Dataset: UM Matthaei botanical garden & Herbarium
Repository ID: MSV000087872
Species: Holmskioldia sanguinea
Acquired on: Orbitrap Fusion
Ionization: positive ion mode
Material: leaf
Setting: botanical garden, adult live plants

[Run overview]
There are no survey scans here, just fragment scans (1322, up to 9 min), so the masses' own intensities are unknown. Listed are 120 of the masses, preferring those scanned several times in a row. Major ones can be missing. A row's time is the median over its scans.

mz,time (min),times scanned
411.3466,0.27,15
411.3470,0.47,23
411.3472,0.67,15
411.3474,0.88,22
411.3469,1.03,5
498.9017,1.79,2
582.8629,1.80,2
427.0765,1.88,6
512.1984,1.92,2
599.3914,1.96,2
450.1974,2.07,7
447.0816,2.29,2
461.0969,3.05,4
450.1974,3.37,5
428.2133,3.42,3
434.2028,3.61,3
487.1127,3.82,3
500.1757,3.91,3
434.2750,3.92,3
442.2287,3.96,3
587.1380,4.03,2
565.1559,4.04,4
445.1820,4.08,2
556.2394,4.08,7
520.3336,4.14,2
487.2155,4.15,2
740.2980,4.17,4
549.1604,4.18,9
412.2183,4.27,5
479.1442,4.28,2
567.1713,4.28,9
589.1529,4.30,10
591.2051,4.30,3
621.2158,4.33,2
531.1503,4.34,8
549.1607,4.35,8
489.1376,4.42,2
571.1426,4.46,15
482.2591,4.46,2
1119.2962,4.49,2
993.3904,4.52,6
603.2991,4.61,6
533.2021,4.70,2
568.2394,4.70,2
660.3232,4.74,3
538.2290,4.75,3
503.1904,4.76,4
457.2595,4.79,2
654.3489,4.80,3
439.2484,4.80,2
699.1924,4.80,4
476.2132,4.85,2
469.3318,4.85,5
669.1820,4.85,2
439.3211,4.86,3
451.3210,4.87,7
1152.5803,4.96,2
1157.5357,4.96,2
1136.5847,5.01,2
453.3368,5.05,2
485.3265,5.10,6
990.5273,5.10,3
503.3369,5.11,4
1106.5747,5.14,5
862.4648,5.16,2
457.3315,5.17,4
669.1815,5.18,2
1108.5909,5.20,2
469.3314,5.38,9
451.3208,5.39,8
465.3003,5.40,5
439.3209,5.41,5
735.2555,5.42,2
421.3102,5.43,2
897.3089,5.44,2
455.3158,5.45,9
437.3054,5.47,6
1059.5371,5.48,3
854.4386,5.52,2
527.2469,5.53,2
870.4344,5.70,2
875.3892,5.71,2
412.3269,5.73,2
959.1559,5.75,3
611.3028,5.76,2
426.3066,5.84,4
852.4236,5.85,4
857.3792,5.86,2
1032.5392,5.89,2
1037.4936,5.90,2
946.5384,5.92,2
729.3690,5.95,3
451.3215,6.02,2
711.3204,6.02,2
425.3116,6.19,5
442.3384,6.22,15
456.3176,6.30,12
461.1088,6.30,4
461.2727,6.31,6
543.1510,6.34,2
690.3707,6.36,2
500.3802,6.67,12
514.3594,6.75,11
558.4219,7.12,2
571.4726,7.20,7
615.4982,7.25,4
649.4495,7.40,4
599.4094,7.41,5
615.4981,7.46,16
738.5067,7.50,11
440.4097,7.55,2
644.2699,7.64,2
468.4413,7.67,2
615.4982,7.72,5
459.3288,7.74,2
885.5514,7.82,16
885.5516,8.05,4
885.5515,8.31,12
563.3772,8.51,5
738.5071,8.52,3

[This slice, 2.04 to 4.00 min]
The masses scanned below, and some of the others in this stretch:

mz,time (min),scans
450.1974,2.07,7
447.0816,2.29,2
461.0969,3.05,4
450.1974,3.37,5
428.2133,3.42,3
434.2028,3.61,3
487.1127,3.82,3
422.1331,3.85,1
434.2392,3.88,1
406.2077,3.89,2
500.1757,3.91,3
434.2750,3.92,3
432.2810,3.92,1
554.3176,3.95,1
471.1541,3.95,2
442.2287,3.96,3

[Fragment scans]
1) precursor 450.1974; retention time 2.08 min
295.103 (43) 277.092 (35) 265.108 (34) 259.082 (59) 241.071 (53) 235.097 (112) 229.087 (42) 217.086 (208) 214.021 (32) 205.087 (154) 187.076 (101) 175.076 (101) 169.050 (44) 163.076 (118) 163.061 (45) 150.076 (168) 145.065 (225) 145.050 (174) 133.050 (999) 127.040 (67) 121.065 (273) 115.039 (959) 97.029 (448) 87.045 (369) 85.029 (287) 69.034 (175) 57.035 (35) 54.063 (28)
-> [M+NH4]+ of C19H28O11: osmanthuside H, OCC1(O)COC(OCC2OC(OCCc3ccc(O)cc3)C(O)C(O)C2O)C1O, or an isomer much like it. Estimated probability 0.92. Class: Phenols.
Fragment ions: 69.034: C4H5O+; 85.029: C4H5O2+; 87.045: C4H7O2+; 97.029: C5H5O2+; 115.039: C5H7O3+; 121.065: C8H9O+; 127.040: C6H7O3+; 133.050: C5H9O4+; 145.050: C6H9O4+; 145.065: C10H9O+; 150.076: C5H12NO4+; 163.061: C6H11O5+; 163.076: C10H11O2+; 169.050: C8H9O4+; 175.076: C11H11O2+; 187.076: C12H11O2+; 205.087: C12H13O3+; 217.086: C13H13O3+; 229.087: C14H13O3+; 235.097: C13H15O4+; 241.071: C11H13O6+; 259.082: C11H15O7+; 295.103: C11H19O9+

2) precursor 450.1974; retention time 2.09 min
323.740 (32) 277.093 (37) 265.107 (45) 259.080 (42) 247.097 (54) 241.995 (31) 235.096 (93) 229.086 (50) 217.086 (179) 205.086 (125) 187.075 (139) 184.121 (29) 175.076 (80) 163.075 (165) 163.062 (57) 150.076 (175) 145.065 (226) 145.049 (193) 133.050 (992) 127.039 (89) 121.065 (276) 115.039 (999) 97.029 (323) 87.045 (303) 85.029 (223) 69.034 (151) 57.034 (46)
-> [M+NH4]+ of C19H28O11: osmanthuside H, OCC1(O)COC(OCC2OC(OCCc3ccc(O)cc3)C(O)C(O)C2O)C1O, or an isomer much like it. Estimated probability 0.92. Class: Phenols.
Fragment ions: 57.034: C3H5O+; 69.034: C4H5O+; 85.029: C4H5O2+; 87.045: C4H7O2+; 97.029: C5H5O2+; 115.039: C5H7O3+; 121.065: C8H9O+; 127.039: C6H7O3+; 133.050: C5H9O4+; 145.049: C6H9O4+; 145.065: C10H9O+; 150.076: C5H12NO4+; 163.075: C10H11O2+; 175.076: C11H11O2+; 187.075: C12H11O2+; 205.086: C12H13O3+; 217.086: C13H13O3+; 229.086: C14H13O3+; 235.096: C13H15O4+; 247.097: C14H15O4+

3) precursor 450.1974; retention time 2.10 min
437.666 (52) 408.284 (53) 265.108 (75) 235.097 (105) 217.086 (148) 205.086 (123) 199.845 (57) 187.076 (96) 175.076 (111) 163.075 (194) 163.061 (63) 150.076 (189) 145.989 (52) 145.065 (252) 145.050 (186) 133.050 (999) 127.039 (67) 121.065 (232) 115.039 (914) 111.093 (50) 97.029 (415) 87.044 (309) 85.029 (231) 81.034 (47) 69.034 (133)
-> [M+NH4]+ of C19H28O11: osmanthuside H, OCC1(O)COC(OCC2OC(OCCc3ccc(O)cc3)C(O)C(O)C2O)C1O, or an isomer much like it. Estimated probability 0.92. Class: Phenols.
Fragment ions: 69.034: C4H5O+; 81.034: C5H5O+; 85.029: C4H5O2+; 87.044: C4H7O2+; 97.029: C5H5O2+; 115.039: C5H7O3+; 121.065: C8H9O+; 127.039: C6H7O3+; 133.050: C5H9O4+; 145.050: C6H9O4+; 145.065: C10H9O+; 150.076: C5H12NO4+; 163.061: C6H11O5+; 163.075: C10H11O2+; 175.076: C11H11O2+; 187.076: C12H11O2+; 205.086: C12H13O3+; 217.086: C13H13O3+; 235.097: C13H15O4+

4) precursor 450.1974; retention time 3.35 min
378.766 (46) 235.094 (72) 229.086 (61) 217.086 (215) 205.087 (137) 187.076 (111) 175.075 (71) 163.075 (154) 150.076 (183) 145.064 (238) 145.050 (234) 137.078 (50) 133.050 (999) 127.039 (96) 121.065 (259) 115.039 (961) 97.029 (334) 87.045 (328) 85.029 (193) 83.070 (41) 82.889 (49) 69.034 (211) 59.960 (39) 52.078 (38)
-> [M+NH4]+ of C19H28O11: osmanthuside H, OCC1(O)COC(OCC2OC(OCCc3ccc(O)cc3)C(O)C(O)C2O)C1O, or an isomer much like it. Estimated probability 0.92. Class: Phenols.
Fragment ions: 69.034: C4H5O+; 85.029: C4H5O2+; 87.045: C4H7O2+; 97.029: C5H5O2+; 115.039: C5H7O3+; 121.065: C8H9O+; 127.039: C6H7O3+; 133.050: C5H9O4+; 145.050: C6H9O4+; 145.064: C10H9O+; 150.076: C5H12NO4+; 163.075: C10H11O2+; 175.075: C11H11O2+; 187.076: C12H11O2+; 205.087: C12H13O3+; 217.086: C13H13O3+; 229.086: C14H13O3+

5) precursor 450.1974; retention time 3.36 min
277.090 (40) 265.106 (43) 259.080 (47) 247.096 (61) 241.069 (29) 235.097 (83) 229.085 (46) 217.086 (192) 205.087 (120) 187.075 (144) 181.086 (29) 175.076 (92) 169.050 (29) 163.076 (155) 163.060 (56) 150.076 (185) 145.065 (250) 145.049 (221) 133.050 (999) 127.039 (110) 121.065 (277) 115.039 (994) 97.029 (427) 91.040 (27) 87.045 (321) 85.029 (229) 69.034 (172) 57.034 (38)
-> [M+NH4]+ of C19H28O11: osmanthuside H, OCC1(O)COC(OCC2OC(OCCc3ccc(O)cc3)C(O)C(O)C2O)C1O, or an isomer much like it. Estimated probability 0.92. Class: Phenols.
Fragment ions: 69.034: C4H5O+; 85.029: C4H5O2+; 87.045: C4H7O2+; 97.029: C5H5O2+; 115.039: C5H7O3+; 121.065: C8H9O+; 127.039: C6H7O3+; 133.050: C5H9O4+; 145.049: C6H9O4+; 145.065: C10H9O+; 150.076: C5H12NO4+; 163.060: C6H11O5+; 163.076: C10H11O2+; 175.076: C11H11O2+; 187.075: C12H11O2+; 205.087: C12H13O3+; 217.086: C13H13O3+; 229.085: C14H13O3+; 235.097: C13H15O4+; 247.096: C14H15O4+

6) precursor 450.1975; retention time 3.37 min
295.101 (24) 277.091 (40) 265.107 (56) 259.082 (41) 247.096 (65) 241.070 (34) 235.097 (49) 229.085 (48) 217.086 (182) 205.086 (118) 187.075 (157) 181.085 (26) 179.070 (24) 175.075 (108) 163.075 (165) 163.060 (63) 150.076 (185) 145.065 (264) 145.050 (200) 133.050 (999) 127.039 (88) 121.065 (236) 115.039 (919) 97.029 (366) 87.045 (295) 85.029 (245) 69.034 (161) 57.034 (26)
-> [M+NH4]+ of C19H28O11: osmanthuside H, OCC1(O)COC(OCC2OC(OCCc3ccc(O)cc3)C(O)C(O)C2O)C1O, or an isomer much like it. Estimated probability 0.92. Class: Phenols.
Fragment ions: 69.034: C4H5O+; 85.029: C4H5O2+; 87.045: C4H7O2+; 97.029: C5H5O2+; 115.039: C5H7O3+; 121.065: C8H9O+; 127.039: C6H7O3+; 133.050: C5H9O4+; 145.050: C6H9O4+; 145.065: C10H9O+; 150.076: C5H12NO4+; 163.060: C6H11O5+; 163.075: C10H11O2+; 175.075: C11H11O2+; 187.075: C12H11O2+; 205.086: C12H13O3+; 217.086: C13H13O3+; 229.085: C14H13O3+; 235.097: C13H15O4+; 259.082: C11H15O7+

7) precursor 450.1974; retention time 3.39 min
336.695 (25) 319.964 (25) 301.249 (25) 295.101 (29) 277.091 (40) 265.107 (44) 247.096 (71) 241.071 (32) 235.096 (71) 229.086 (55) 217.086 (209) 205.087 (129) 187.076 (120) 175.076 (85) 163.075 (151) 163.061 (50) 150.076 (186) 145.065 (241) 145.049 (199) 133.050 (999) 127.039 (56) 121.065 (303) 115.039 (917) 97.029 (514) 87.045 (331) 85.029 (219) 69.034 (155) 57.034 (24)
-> [M+NH4]+ of C19H28O11: osmanthuside H, OCC1(O)COC(OCC2OC(OCCc3ccc(O)cc3)C(O)C(O)C2O)C1O, or an isomer much like it. Estimated probability 0.92. Class: Phenols.
Fragment ions: 69.034: C4H5O+; 85.029: C4H5O2+; 87.045: C4H7O2+; 97.029: C5H5O2+; 115.039: C5H7O3+; 121.065: C8H9O+; 127.039: C6H7O3+; 133.050: C5H9O4+; 145.049: C6H9O4+; 145.065: C10H9O+; 150.076: C5H12NO4+; 163.061: C6H11O5+; 163.075: C10H11O2+; 175.076: C11H11O2+; 187.076: C12H11O2+; 205.087: C12H13O3+; 217.086: C13H13O3+; 229.086: C14H13O3+; 235.096: C13H15O4+; 247.096: C14H15O4+

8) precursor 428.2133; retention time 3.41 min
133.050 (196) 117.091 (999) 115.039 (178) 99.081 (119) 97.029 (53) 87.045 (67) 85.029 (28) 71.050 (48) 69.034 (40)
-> Likely formula C17H30O11 ([M+NH4]+, ion C17H34NO11+). Estimated probability 0.99.
Fragment ions: 69.034: C4H5O+; 71.050: C4H7O+; 87.045: C4H7O2+; 97.029: C5H5O2+; 99.081: C6H11O+; 115.039: C5H7O3+; 117.091: C6H13O2+; 133.050: C5H9O4+

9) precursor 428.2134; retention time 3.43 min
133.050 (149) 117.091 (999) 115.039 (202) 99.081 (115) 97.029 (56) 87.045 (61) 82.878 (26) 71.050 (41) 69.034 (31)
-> Likely formula C17H30O11 ([M+NH4]+, ion C17H34NO11+). Estimated probability 0.99.
Fragment ions: 71.050: C4H7O+; 87.045: C4H7O2+; 97.029: C5H5O2+; 99.081: C6H11O+; 115.039: C5H7O3+; 117.091: C6H13O2+; 133.050: C5H9O4+

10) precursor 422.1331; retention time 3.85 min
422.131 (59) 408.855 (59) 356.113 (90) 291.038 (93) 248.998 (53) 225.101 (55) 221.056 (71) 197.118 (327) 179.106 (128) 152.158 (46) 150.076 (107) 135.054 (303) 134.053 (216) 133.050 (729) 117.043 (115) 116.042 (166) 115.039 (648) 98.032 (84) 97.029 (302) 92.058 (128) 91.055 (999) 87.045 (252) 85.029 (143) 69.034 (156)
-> Low-mass fragments fit 150.076 C5H12NO4+, 133.050 C5H9O4+, 115.039 C5H7O3+, 97.029 C5H5O2+, 91.055 C7H7+, 87.045 C4H7O2+, 85.029 C4H5O2+, 69.034 C4H5O+.

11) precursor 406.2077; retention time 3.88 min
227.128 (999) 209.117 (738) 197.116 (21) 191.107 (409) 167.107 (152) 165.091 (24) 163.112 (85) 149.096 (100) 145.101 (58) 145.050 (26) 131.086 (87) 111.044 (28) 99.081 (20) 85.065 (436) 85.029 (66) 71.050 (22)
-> 12:4+3O fatty acyl hexoside, C18H28O9, [M+NH4]+, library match (level 2). SMILES O=C(O)CC1CCC(=O)C1CC=CCCOC1OC(CO)C(O)C(O)C1O Isomers are not excluded. Compound class: Lipids and lipid-like molecules > Fatty Acyls.
Fragment ions: 71.050: C4H7O+; 85.029: C4H5O2+; 85.065: C5H9O+; 99.081: C6H11O+; 111.044: C6H7O2+; 131.086: C10H11+; 145.050: C6H9O4+; 145.101: C11H13+; 149.096: C10H13O+; 163.112: C11H15O+; 165.091: C10H13O2+; 167.107: C10H15O2+; 191.107: C12H15O2+; 209.117: C12H17O3+; 227.128: C12H19O4+

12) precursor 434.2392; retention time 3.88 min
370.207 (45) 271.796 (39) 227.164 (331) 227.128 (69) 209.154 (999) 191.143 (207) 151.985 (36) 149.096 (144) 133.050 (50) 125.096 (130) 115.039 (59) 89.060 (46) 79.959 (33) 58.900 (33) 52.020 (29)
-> Best ion formula, uncertain: C20H36NO9+. Another ion of the same compound would help confirm this. Estimated probability 0.72.
Fragment ions: 89.060: C4H9O2+; 115.039: C5H7O3+; 125.096: C8H13O+; 133.050: C5H9O4+; 149.096: C10H13O+; 191.143: C13H19O+; 209.154: C13H21O2+; 227.128: C12H19O4+; 227.164: C13H23O3+; 370.207: C15H32NO9+

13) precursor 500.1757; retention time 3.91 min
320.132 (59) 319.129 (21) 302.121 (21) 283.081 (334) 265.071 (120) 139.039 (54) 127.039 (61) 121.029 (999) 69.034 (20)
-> Likely formula C22H26O12 ([M+NH4]+, ion C22H30NO12+). Estimated probability 0.78.
Fragment ions: 121.029: C7H5O2+; 127.039: C6H7O3+; 139.039: C7H7O3+; 265.071: C13H13O6+; 283.081: C13H15O7+

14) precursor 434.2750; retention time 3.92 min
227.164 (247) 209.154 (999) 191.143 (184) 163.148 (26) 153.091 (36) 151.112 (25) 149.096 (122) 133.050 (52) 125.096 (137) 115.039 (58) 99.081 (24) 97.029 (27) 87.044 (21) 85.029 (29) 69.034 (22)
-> Likely formula C21H36O8 ([M+NH4]+, ion C21H40NO8+). Estimated probability 0.82.
Fragment ions: 115.039: C5H7O3+; 125.096: C8H13O+; 133.050: C5H9O4+; 149.096: C10H13O+; 191.143: C13H19O+; 209.154: C13H21O2+; 227.164: C13H23O3+

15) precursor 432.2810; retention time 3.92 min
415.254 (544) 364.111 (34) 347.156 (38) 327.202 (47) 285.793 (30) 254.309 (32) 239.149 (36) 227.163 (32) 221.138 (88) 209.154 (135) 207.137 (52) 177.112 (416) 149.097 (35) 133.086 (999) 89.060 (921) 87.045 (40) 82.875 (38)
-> Likely Nonaethylene glycol, OCCOCCOCCOCCOCCOCCOCCOCCOCCO (C18H38O10, [M+NH4]+). Estimated probability 0.87. Class: Organooxygen compounds.
Ranked candidates for C18H38O10 [M+NH4]+: Nonaethylene glycol, OCCOCCOCCOCCOCCOCCOCCOCCOCCO, p=0.87; other, p=0.13
Fragment ions: 89.060: C4H9O2+ from *CCOCCO; 133.086: C6H13O3+ from *CCOCCOCCO; 177.112: C8H17O4+ from *CCOCCOCCOCCO; 209.154: C13H21O2+; 221.138: C10H21O5+ from *CCOCCOCCOCCOCCO; 327.202: C14H31O8+ from *OCCOCCOCCOCCOCCOCCOCCO; 415.254: C18H39O10+

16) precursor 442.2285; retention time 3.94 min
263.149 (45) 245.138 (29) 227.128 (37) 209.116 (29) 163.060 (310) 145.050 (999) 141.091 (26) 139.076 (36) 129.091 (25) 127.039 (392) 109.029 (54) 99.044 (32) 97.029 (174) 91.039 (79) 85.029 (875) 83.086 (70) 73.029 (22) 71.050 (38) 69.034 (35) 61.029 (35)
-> Likely formula C18H32O11 ([M+NH4]+, ion C18H36NO11+). Estimated probability 0.99. Class: Fatty Acyls.
Fragment ions: 83.086: C6H11+; 85.029: C4H5O2+; 91.039: C3H7O3+; 97.029: C5H5O2+; 109.029: C6H5O2+; 127.039: C6H7O3+; 145.050: C6H9O4+; 163.060: C6H11O5+; 263.149: C12H23O6+

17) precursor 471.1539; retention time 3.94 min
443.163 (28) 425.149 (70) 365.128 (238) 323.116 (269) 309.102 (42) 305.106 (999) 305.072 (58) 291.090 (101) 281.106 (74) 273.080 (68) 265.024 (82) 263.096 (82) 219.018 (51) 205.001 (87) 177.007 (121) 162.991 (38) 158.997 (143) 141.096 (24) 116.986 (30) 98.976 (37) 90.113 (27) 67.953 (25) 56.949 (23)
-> Likely iron adduct ion: FeC18H31N4O7+. Estimated probability 0.54.

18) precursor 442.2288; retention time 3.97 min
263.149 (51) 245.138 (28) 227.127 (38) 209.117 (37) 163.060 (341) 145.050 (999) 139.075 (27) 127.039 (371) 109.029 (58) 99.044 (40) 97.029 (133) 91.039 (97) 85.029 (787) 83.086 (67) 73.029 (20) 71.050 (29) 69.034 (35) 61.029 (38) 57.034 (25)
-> Likely formula C18H32O11 ([M+NH4]+, ion C18H36NO11+). Estimated probability 0.99. Class: Fatty Acyls.
Fragment ions: 83.086: C6H11+; 85.029: C4H5O2+; 91.039: C3H7O3+; 97.029: C5H5O2+; 109.029: C6H5O2+; 127.039: C6H7O3+; 145.050: C6H9O4+; 163.060: C6H11O5+; 263.149: C12H23O6+

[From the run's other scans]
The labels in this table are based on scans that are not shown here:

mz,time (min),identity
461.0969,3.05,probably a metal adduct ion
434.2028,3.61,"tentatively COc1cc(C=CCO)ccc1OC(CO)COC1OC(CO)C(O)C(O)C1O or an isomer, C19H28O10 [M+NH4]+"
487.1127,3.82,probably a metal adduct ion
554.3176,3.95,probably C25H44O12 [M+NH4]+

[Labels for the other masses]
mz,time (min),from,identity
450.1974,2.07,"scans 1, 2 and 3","osmanthuside H or an isomer, C19H28O11 [M+NH4]+"
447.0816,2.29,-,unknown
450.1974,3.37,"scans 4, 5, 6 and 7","osmanthuside H or an isomer, C19H28O11 [M+NH4]+"
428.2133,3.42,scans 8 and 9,probably C17H30O11 [M+NH4]+
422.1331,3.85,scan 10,unknown
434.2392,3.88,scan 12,tentatively C20H36NO9+
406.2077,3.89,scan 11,"putatively 12:4+3O fatty acyl hexoside or an isomer, C18H28O9 [M+NH4]+"
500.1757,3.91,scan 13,probably C22H26O12 [M+NH4]+
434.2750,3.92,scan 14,probably C21H36O8 [M+NH4]+
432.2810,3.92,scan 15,"likely Nonaethylene glycol, C18H38O10 [M+NH4]+, usually a lab contaminant"
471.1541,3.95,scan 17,probably an iron adduct ion
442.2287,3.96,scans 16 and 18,probably C18H32O11 [M+NH4]+